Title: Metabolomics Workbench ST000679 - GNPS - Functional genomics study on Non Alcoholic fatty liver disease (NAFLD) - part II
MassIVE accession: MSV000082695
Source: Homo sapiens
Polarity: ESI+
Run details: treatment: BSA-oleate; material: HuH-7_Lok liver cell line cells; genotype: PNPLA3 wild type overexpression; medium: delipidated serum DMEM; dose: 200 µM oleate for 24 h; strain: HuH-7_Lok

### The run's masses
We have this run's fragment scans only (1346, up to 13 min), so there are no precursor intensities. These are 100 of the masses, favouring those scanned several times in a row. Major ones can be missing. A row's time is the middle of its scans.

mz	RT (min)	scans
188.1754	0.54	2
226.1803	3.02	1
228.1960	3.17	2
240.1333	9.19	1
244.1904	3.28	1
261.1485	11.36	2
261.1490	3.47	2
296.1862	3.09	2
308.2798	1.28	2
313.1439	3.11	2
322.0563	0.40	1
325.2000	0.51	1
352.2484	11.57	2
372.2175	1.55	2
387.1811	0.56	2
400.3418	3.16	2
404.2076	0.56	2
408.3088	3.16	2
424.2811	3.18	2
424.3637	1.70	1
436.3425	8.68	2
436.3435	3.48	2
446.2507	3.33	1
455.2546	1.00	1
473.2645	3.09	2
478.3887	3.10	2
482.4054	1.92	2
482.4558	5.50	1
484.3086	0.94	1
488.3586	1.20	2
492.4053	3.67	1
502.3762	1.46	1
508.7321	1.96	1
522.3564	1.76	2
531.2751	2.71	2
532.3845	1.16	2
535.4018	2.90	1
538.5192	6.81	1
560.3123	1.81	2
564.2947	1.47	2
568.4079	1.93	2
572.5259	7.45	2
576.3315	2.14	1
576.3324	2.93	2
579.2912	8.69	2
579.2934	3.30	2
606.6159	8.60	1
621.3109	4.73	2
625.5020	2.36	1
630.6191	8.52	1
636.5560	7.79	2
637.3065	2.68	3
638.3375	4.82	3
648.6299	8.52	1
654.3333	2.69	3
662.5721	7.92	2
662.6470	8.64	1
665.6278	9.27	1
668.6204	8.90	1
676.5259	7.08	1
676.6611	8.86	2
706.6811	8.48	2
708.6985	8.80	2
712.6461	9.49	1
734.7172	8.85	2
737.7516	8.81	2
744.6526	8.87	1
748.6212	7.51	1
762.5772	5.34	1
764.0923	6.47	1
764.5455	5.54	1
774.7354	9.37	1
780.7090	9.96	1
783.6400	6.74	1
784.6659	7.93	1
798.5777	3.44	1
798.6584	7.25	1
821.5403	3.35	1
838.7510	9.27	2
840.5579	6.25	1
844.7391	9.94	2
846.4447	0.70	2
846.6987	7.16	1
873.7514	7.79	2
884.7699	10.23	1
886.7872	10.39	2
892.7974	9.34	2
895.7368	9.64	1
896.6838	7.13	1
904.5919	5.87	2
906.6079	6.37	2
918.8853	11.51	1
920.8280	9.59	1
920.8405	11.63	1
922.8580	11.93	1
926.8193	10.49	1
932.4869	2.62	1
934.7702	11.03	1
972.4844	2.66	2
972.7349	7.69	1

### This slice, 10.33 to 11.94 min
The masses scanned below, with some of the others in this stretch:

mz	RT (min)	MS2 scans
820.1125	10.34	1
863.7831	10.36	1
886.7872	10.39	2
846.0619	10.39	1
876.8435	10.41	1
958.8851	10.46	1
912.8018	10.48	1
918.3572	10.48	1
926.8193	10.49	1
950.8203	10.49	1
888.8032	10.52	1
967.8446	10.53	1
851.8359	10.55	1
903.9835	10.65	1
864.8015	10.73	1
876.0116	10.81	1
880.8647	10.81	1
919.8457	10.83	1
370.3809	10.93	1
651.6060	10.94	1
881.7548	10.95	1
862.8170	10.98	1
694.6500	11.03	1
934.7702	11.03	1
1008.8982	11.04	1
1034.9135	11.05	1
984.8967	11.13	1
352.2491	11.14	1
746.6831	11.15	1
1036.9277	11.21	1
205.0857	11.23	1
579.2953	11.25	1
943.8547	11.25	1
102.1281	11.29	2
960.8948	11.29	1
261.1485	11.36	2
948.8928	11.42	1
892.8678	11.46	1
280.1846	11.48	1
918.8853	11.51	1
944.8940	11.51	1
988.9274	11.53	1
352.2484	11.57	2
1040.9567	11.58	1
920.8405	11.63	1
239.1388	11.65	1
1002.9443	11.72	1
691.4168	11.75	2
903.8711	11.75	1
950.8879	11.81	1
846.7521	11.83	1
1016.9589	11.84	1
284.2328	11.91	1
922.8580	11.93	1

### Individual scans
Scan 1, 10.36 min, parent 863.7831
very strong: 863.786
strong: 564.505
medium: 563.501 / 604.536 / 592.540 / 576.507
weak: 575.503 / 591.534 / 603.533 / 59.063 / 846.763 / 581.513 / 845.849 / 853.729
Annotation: The ion is C53H103N2O6+. Another ion of the same compound would help confirm this.
Assigned peaks:
- m/z 575.503 C37H67O4+
- m/z 863.786 C53H103N2O6+ (precursor)

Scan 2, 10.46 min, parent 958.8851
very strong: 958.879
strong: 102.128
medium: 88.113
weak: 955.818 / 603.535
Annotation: Ion formula probably C61H116NO6+. This scan alone may not settle the call.

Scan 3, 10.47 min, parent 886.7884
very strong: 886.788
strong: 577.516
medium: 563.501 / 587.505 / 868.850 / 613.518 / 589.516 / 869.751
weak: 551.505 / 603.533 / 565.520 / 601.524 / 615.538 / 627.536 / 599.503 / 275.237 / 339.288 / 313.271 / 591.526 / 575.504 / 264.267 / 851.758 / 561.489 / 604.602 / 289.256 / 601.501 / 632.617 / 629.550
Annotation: The ion is C56H104NO6+.
Assigned peaks:
- m/z 264.267 C18H34N+
- m/z 275.237 C19H31O+
- m/z 339.288 C21H39O3+
- m/z 551.505 C35H67O4+
- m/z 561.489 C36H65O4+
- m/z 563.501 C36H67O4+
- m/z 565.520 C36H69O4+
- m/z 575.504 C37H67O4+
- m/z 577.516 C37H69O4+
- m/z 587.505 C38H67O4+
- m/z 589.516 C38H69O4+
- m/z 599.503 C39H67O4+
- m/z 603.533 C39H71O4+
- m/z 604.602 C40H78NO2+
- m/z 613.518 C40H69O4+
- m/z 615.538 C40H71O4+
- m/z 627.536 C41H71O4+
- m/z 629.550 C41H73O4+
- m/z 886.788 C56H104NO6+ (precursor)

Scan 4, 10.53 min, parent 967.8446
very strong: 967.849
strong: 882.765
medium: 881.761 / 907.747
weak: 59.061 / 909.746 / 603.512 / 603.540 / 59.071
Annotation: The ion is C61H111N2O6+. Another ion of the same compound would help confirm this.
Assigned peaks:
- m/z 603.512 C37H67N2O4+
- m/z 881.761 C57H101O6+ (loss of C4H10N2)
- m/z 967.849 C61H111N2O6+ (precursor)

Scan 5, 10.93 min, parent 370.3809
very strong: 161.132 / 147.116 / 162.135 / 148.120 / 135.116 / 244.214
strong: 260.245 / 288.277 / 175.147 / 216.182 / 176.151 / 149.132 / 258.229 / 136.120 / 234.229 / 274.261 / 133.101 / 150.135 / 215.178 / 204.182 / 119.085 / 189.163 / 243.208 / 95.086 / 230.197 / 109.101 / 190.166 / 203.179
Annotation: Low-mass fragments fit 161.132 C12H17+, 149.132 C11H17+, 147.116 C11H15+, 135.116 C10H15+, 133.101 C10H13+, 119.085 C9H11+, 109.101 C8H13+, 95.086 C7H11+.

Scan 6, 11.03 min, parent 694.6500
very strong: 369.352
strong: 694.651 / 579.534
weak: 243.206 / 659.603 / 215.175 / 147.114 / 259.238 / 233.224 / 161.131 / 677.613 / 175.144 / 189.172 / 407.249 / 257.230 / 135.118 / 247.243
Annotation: Fragments are those of a cholesteryl ester. Mass fits CE 20:2, C47H80O2, as [M+NH4]+. Double-bond position and branching are not determined.
Assigned peaks:
- m/z 369.352 C27H45+
- m/z 694.651 C47H84NO2+ (precursor)

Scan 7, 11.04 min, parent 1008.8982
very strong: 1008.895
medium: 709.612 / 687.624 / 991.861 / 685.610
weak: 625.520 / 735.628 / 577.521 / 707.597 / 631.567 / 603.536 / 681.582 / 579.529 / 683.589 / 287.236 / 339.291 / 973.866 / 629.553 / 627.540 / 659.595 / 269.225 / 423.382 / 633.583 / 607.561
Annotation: The ion is C65H118NO6+.
Assigned peaks:
- m/z 287.236 C20H31O+
- m/z 423.382 C27H51O3+
- m/z 603.536 C39H71O4+
- m/z 625.520 C41H69O4+
- m/z 629.553 C41H73O4+
- m/z 631.567 C41H75O4+
- m/z 633.583 C41H77O4+
- m/z 659.595 C43H79O4+
- m/z 681.582 C45H77O4+
- m/z 685.610 C45H81O4+
- m/z 707.597 C47H79O4+
- m/z 709.612 C47H81O4+
- m/z 735.628 C49H83O4+
- m/z 1008.895 C65H118NO6+ (precursor)

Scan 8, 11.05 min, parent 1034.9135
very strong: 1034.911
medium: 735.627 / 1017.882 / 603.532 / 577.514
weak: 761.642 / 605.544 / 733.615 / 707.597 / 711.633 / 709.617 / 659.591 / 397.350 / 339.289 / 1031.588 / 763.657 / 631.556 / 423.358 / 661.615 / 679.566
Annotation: Ion formula probably C67H120NO6+.
Assigned peaks:
- m/z 339.289 C21H39O3+
- m/z 603.532 C39H71O4+
- m/z 707.597 C47H79O4+
- m/z 709.617 C47H81O4+
- m/z 711.633 C47H83O4+
- m/z 733.615 C49H81O4+
- m/z 735.627 C49H83O4+
- m/z 761.642 C51H85O4+
- m/z 763.657 C51H87O4+
- m/z 1017.882 C67H117O6+ (loss of NH3)
- m/z 1034.911 C67H120NO6+ (precursor)

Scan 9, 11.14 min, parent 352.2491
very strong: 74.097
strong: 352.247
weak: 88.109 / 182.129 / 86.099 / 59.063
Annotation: The ion is C20H34NO4+.
Assigned peaks:
- m/z 74.097 C4H12N+
- m/z 352.247 C20H34NO4+ (precursor)

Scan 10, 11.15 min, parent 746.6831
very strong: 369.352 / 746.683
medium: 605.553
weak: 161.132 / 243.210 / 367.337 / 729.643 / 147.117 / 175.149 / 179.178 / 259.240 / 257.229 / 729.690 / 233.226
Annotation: Lipid: CE 24:4 (C51H84O2, [M+NH4]+). The chain is known only by its carbons and double bonds.
Assigned peaks:
- m/z 369.352 C27H45+
- m/z 746.683 C51H88NO2+ (precursor)

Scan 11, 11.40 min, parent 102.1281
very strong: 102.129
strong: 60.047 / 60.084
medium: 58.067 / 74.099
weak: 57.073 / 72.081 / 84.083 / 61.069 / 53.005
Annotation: Ion formula probably C6H16N+. Possibly formed in the source.

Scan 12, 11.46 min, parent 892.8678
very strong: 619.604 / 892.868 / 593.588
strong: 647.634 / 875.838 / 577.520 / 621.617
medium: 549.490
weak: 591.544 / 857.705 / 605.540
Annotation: C57H110O5, [M+NH4]+: TG O-54:1 or an isomer (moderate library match).
Assigned peaks:
- m/z 593.588 C39H77O3+
- m/z 619.604 C41H79O3+
- m/z 621.617 C41H81O3+
- m/z 647.634 C43H83O3+
- m/z 892.868 C57H114NO5+ (precursor)

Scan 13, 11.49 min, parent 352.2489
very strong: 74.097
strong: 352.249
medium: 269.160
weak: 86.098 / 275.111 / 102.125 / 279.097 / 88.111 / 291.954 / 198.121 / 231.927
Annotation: The ion is C20H34NO4+. This scan alone may not settle the call.
Assigned peaks:
- m/z 74.097 C4H12N+
- m/z 352.249 C20H34NO4+ (precursor)

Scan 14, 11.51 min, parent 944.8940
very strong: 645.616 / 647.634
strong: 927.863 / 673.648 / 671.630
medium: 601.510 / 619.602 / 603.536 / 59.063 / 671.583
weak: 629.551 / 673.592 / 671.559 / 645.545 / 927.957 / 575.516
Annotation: Ion formula probably C61H118NO5+.
Assigned peaks:
- m/z 603.536 C39H71O4+
- m/z 619.602 C41H79O3+
- m/z 645.616 C43H81O3+
- m/z 647.634 C43H83O3+
- m/z 673.648 C45H85O3+

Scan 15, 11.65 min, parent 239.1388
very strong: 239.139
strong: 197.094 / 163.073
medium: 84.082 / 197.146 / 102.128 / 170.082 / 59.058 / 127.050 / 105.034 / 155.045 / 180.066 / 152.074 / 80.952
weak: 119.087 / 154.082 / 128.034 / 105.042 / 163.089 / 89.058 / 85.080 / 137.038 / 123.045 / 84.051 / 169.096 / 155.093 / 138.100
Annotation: Ion formula probably C12H19N2O3+. The call may need more than this one scan.

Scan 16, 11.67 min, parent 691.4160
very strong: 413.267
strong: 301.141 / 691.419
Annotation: Ion formula probably C40H60NaO8+. This scan alone may not settle the call.
Assigned peaks:
- m/z 301.141 C16H22NaO4+
- m/z 691.419 C40H60NaO8+ (precursor)

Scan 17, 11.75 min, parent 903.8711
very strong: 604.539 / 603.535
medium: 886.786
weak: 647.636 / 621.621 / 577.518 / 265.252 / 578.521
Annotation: Ion formula probably C59H115O5+. Another ion of the same compound would help confirm this.

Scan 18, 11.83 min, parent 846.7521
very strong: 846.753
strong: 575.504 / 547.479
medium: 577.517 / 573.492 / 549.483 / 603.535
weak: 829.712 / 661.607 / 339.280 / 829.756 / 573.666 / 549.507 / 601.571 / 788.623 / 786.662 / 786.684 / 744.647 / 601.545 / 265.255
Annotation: The ion is C53H100NO6+.
Assigned peaks:
- m/z 575.504 C37H67O4+
- m/z 577.517 C37H69O4+
- m/z 603.535 C39H71O4+
- m/z 846.753 C53H100NO6+ (precursor)

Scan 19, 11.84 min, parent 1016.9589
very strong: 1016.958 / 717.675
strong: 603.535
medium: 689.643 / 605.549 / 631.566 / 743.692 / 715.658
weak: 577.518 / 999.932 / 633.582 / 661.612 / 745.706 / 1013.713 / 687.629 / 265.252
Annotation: Lipid: TG 62:2 (C65H122O6, [M+NH4]+). Sum composition; the individual chains are not resolved.
Assigned peaks:
- m/z 577.518 C37H69O4+
- m/z 603.535 C39H71O4+
- m/z 605.549 C39H73O4+
- m/z 631.566 C41H75O4+
- m/z 689.643 C45H85O4+
- m/z 715.658 C47H87O4+
- m/z 717.675 C47H89O4+
- m/z 743.692 C49H91O4+
- m/z 999.932 C65H123O6+ (loss of NH3)
- m/z 1016.958 C65H126NO6+ (precursor)

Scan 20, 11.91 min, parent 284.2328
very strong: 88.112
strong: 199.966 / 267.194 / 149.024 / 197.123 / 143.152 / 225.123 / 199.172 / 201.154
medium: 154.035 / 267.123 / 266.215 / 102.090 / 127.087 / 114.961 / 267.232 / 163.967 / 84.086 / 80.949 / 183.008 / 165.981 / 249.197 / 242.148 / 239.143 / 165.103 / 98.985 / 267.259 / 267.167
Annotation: Low-mass fragments fit 127.087 C6H11N2O+, 88.112 C5H14N+.

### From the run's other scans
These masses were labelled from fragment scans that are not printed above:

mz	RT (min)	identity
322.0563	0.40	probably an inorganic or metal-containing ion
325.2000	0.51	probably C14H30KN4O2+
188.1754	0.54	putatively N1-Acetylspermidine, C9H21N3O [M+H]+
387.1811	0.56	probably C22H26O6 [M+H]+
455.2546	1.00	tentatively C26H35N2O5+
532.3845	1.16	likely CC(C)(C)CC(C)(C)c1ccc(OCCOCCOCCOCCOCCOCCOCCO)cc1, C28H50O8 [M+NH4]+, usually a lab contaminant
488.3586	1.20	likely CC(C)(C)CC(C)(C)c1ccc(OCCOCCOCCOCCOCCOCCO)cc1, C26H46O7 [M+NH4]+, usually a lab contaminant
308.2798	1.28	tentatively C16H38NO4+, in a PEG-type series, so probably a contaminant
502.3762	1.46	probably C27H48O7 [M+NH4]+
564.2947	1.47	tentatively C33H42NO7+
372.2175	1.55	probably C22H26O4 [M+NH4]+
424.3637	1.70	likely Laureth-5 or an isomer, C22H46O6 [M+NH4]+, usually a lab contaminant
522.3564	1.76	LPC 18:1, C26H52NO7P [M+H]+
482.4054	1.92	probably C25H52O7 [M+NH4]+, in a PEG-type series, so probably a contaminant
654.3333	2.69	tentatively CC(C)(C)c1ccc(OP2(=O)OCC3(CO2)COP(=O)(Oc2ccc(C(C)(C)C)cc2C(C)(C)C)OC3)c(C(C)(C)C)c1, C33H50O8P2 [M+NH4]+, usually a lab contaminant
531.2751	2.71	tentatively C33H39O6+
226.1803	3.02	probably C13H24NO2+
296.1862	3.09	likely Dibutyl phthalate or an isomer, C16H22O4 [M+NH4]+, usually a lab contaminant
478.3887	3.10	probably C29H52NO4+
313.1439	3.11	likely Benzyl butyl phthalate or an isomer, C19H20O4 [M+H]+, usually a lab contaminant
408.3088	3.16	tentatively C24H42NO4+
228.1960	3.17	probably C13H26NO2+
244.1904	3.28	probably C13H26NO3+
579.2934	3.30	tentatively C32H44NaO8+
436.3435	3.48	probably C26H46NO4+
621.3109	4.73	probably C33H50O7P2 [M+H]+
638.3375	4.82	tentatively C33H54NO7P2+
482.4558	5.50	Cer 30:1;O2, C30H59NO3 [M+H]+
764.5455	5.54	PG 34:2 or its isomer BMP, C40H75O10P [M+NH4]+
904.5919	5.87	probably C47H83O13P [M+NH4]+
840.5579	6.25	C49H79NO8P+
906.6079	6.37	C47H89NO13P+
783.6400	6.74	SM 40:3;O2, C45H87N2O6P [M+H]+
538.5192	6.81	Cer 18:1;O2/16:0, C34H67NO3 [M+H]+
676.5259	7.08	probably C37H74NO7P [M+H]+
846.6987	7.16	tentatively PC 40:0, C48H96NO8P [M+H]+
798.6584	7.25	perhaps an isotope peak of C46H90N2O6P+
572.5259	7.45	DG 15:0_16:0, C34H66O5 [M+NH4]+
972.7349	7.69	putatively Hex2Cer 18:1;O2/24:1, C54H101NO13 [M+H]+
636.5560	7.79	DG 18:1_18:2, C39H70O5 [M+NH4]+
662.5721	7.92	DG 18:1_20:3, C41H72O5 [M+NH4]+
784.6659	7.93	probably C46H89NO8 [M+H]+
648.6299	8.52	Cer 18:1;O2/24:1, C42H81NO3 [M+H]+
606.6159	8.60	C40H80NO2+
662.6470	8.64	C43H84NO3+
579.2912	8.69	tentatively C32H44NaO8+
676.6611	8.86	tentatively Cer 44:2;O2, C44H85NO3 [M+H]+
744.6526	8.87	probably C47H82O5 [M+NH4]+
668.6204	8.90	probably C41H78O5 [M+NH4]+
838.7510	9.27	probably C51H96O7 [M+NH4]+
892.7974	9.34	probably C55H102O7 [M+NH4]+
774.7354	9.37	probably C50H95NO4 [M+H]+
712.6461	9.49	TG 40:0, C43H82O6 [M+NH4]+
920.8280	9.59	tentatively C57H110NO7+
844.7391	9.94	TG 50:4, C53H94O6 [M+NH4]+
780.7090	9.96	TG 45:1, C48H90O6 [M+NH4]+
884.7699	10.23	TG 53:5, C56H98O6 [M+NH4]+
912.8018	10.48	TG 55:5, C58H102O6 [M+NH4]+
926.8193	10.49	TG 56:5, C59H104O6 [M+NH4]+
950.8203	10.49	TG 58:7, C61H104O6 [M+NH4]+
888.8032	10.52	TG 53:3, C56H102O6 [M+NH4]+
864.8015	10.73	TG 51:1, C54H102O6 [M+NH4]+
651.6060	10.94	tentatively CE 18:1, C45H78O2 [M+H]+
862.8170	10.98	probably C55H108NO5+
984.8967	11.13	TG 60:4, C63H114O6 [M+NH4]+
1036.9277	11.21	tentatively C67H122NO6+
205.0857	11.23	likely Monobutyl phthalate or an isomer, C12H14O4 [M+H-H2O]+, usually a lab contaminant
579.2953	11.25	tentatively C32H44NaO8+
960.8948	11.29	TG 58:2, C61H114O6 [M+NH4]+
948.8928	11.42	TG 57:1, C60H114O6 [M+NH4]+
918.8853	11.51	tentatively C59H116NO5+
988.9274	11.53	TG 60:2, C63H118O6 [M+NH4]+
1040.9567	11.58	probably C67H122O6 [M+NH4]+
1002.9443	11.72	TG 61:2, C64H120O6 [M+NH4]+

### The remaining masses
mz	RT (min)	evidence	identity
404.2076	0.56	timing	probably [M+NH4]+ of the molecule that gives 387.1811 (C22H26O6)
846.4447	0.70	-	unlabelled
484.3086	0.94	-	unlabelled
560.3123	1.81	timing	probably [M+K]+ of the molecule that gives 522.3564 (LPC 18:1)
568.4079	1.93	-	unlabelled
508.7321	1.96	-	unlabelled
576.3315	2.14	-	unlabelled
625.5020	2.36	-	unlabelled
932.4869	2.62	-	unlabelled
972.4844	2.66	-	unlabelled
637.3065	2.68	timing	probably [M+H]+ of the molecule that gives 654.3333 (C33H50O8P2), usually a lab contaminant
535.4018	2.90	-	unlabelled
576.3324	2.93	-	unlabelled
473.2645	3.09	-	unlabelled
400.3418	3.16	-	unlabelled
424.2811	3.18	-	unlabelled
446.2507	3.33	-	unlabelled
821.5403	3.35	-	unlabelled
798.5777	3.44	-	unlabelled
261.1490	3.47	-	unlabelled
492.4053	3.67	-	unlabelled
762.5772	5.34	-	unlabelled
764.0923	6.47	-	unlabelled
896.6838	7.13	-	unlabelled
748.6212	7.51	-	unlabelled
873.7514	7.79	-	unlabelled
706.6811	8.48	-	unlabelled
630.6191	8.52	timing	probably [M+H-H2O]+ of the molecule that gives 648.6299 (Cer 18:1;O2/24:1)
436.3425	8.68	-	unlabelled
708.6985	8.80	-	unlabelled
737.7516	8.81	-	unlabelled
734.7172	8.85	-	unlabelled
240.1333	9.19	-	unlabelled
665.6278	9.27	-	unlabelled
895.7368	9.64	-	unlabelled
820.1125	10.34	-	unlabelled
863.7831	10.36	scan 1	probably C53H103N2O6+
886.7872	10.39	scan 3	C56H104NO6+
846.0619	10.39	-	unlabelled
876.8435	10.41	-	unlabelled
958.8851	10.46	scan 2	tentatively C61H116NO6+
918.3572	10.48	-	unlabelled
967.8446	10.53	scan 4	probably C61H111N2O6+
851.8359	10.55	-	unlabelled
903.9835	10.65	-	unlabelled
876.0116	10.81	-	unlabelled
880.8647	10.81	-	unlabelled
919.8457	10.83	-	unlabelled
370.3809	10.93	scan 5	unlabelled
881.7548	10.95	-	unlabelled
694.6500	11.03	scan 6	CE 20:2, C47H80O2 [M+NH4]+
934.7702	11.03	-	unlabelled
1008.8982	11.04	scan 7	C65H118NO6+
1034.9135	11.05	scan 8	tentatively C67H120NO6+
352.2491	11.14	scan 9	C20H34NO4+
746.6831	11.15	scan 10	CE 24:4, C51H84O2 [M+NH4]+
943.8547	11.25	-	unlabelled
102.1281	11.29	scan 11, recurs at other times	tentatively C6H16N+ (perhaps background, or a peak's tail)
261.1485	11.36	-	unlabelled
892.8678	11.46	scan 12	tentatively TG O-54:1 or an isomer, C57H110O5 [M+NH4]+
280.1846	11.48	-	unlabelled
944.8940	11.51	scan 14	tentatively C61H118NO5+
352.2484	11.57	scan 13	probably C20H34NO4+
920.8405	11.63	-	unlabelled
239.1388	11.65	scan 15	tentatively C12H19N2O3+
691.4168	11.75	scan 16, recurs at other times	tentatively C40H60NaO8+ (perhaps background, or a peak's tail)
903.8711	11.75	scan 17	tentatively C59H115O5+
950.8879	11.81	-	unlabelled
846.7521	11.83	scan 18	C53H100NO6+
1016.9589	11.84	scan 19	TG 62:2, C65H122O6 [M+NH4]+
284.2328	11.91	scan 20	unlabelled
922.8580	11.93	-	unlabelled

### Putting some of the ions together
- At 0.56 min, 2 masses probably come from one molecule, C22H26O6: 387.1811 [M+H]+ and 404.2076 [M+NH4]+.
- At 1.76 min, 2 masses probably come from one molecule, LPC 18:1 (C26H52NO7P): 522.3564 [M+H]+ and 560.3123 [M+K]+.
- At 2.69 min, 2 masses probably come from one molecule, tentatively CC(C)(C)c1ccc(OP2(=O)OCC3(CO2)COP(=O)(Oc2ccc(C(C)(C)C)cc2C(C)(C)C)OC3)c(C(C)(C)C)c1 (C33H50O8P2), usually a lab contaminant: 654.3333 [M+NH4]+ and 637.3065 [M+H]+.
- At 8.52 min, 2 masses probably come from one molecule, Cer 18:1;O2/24:1 (C42H81NO3): 648.6299 [M+H]+ and 630.6191 [M+H-H2O]+.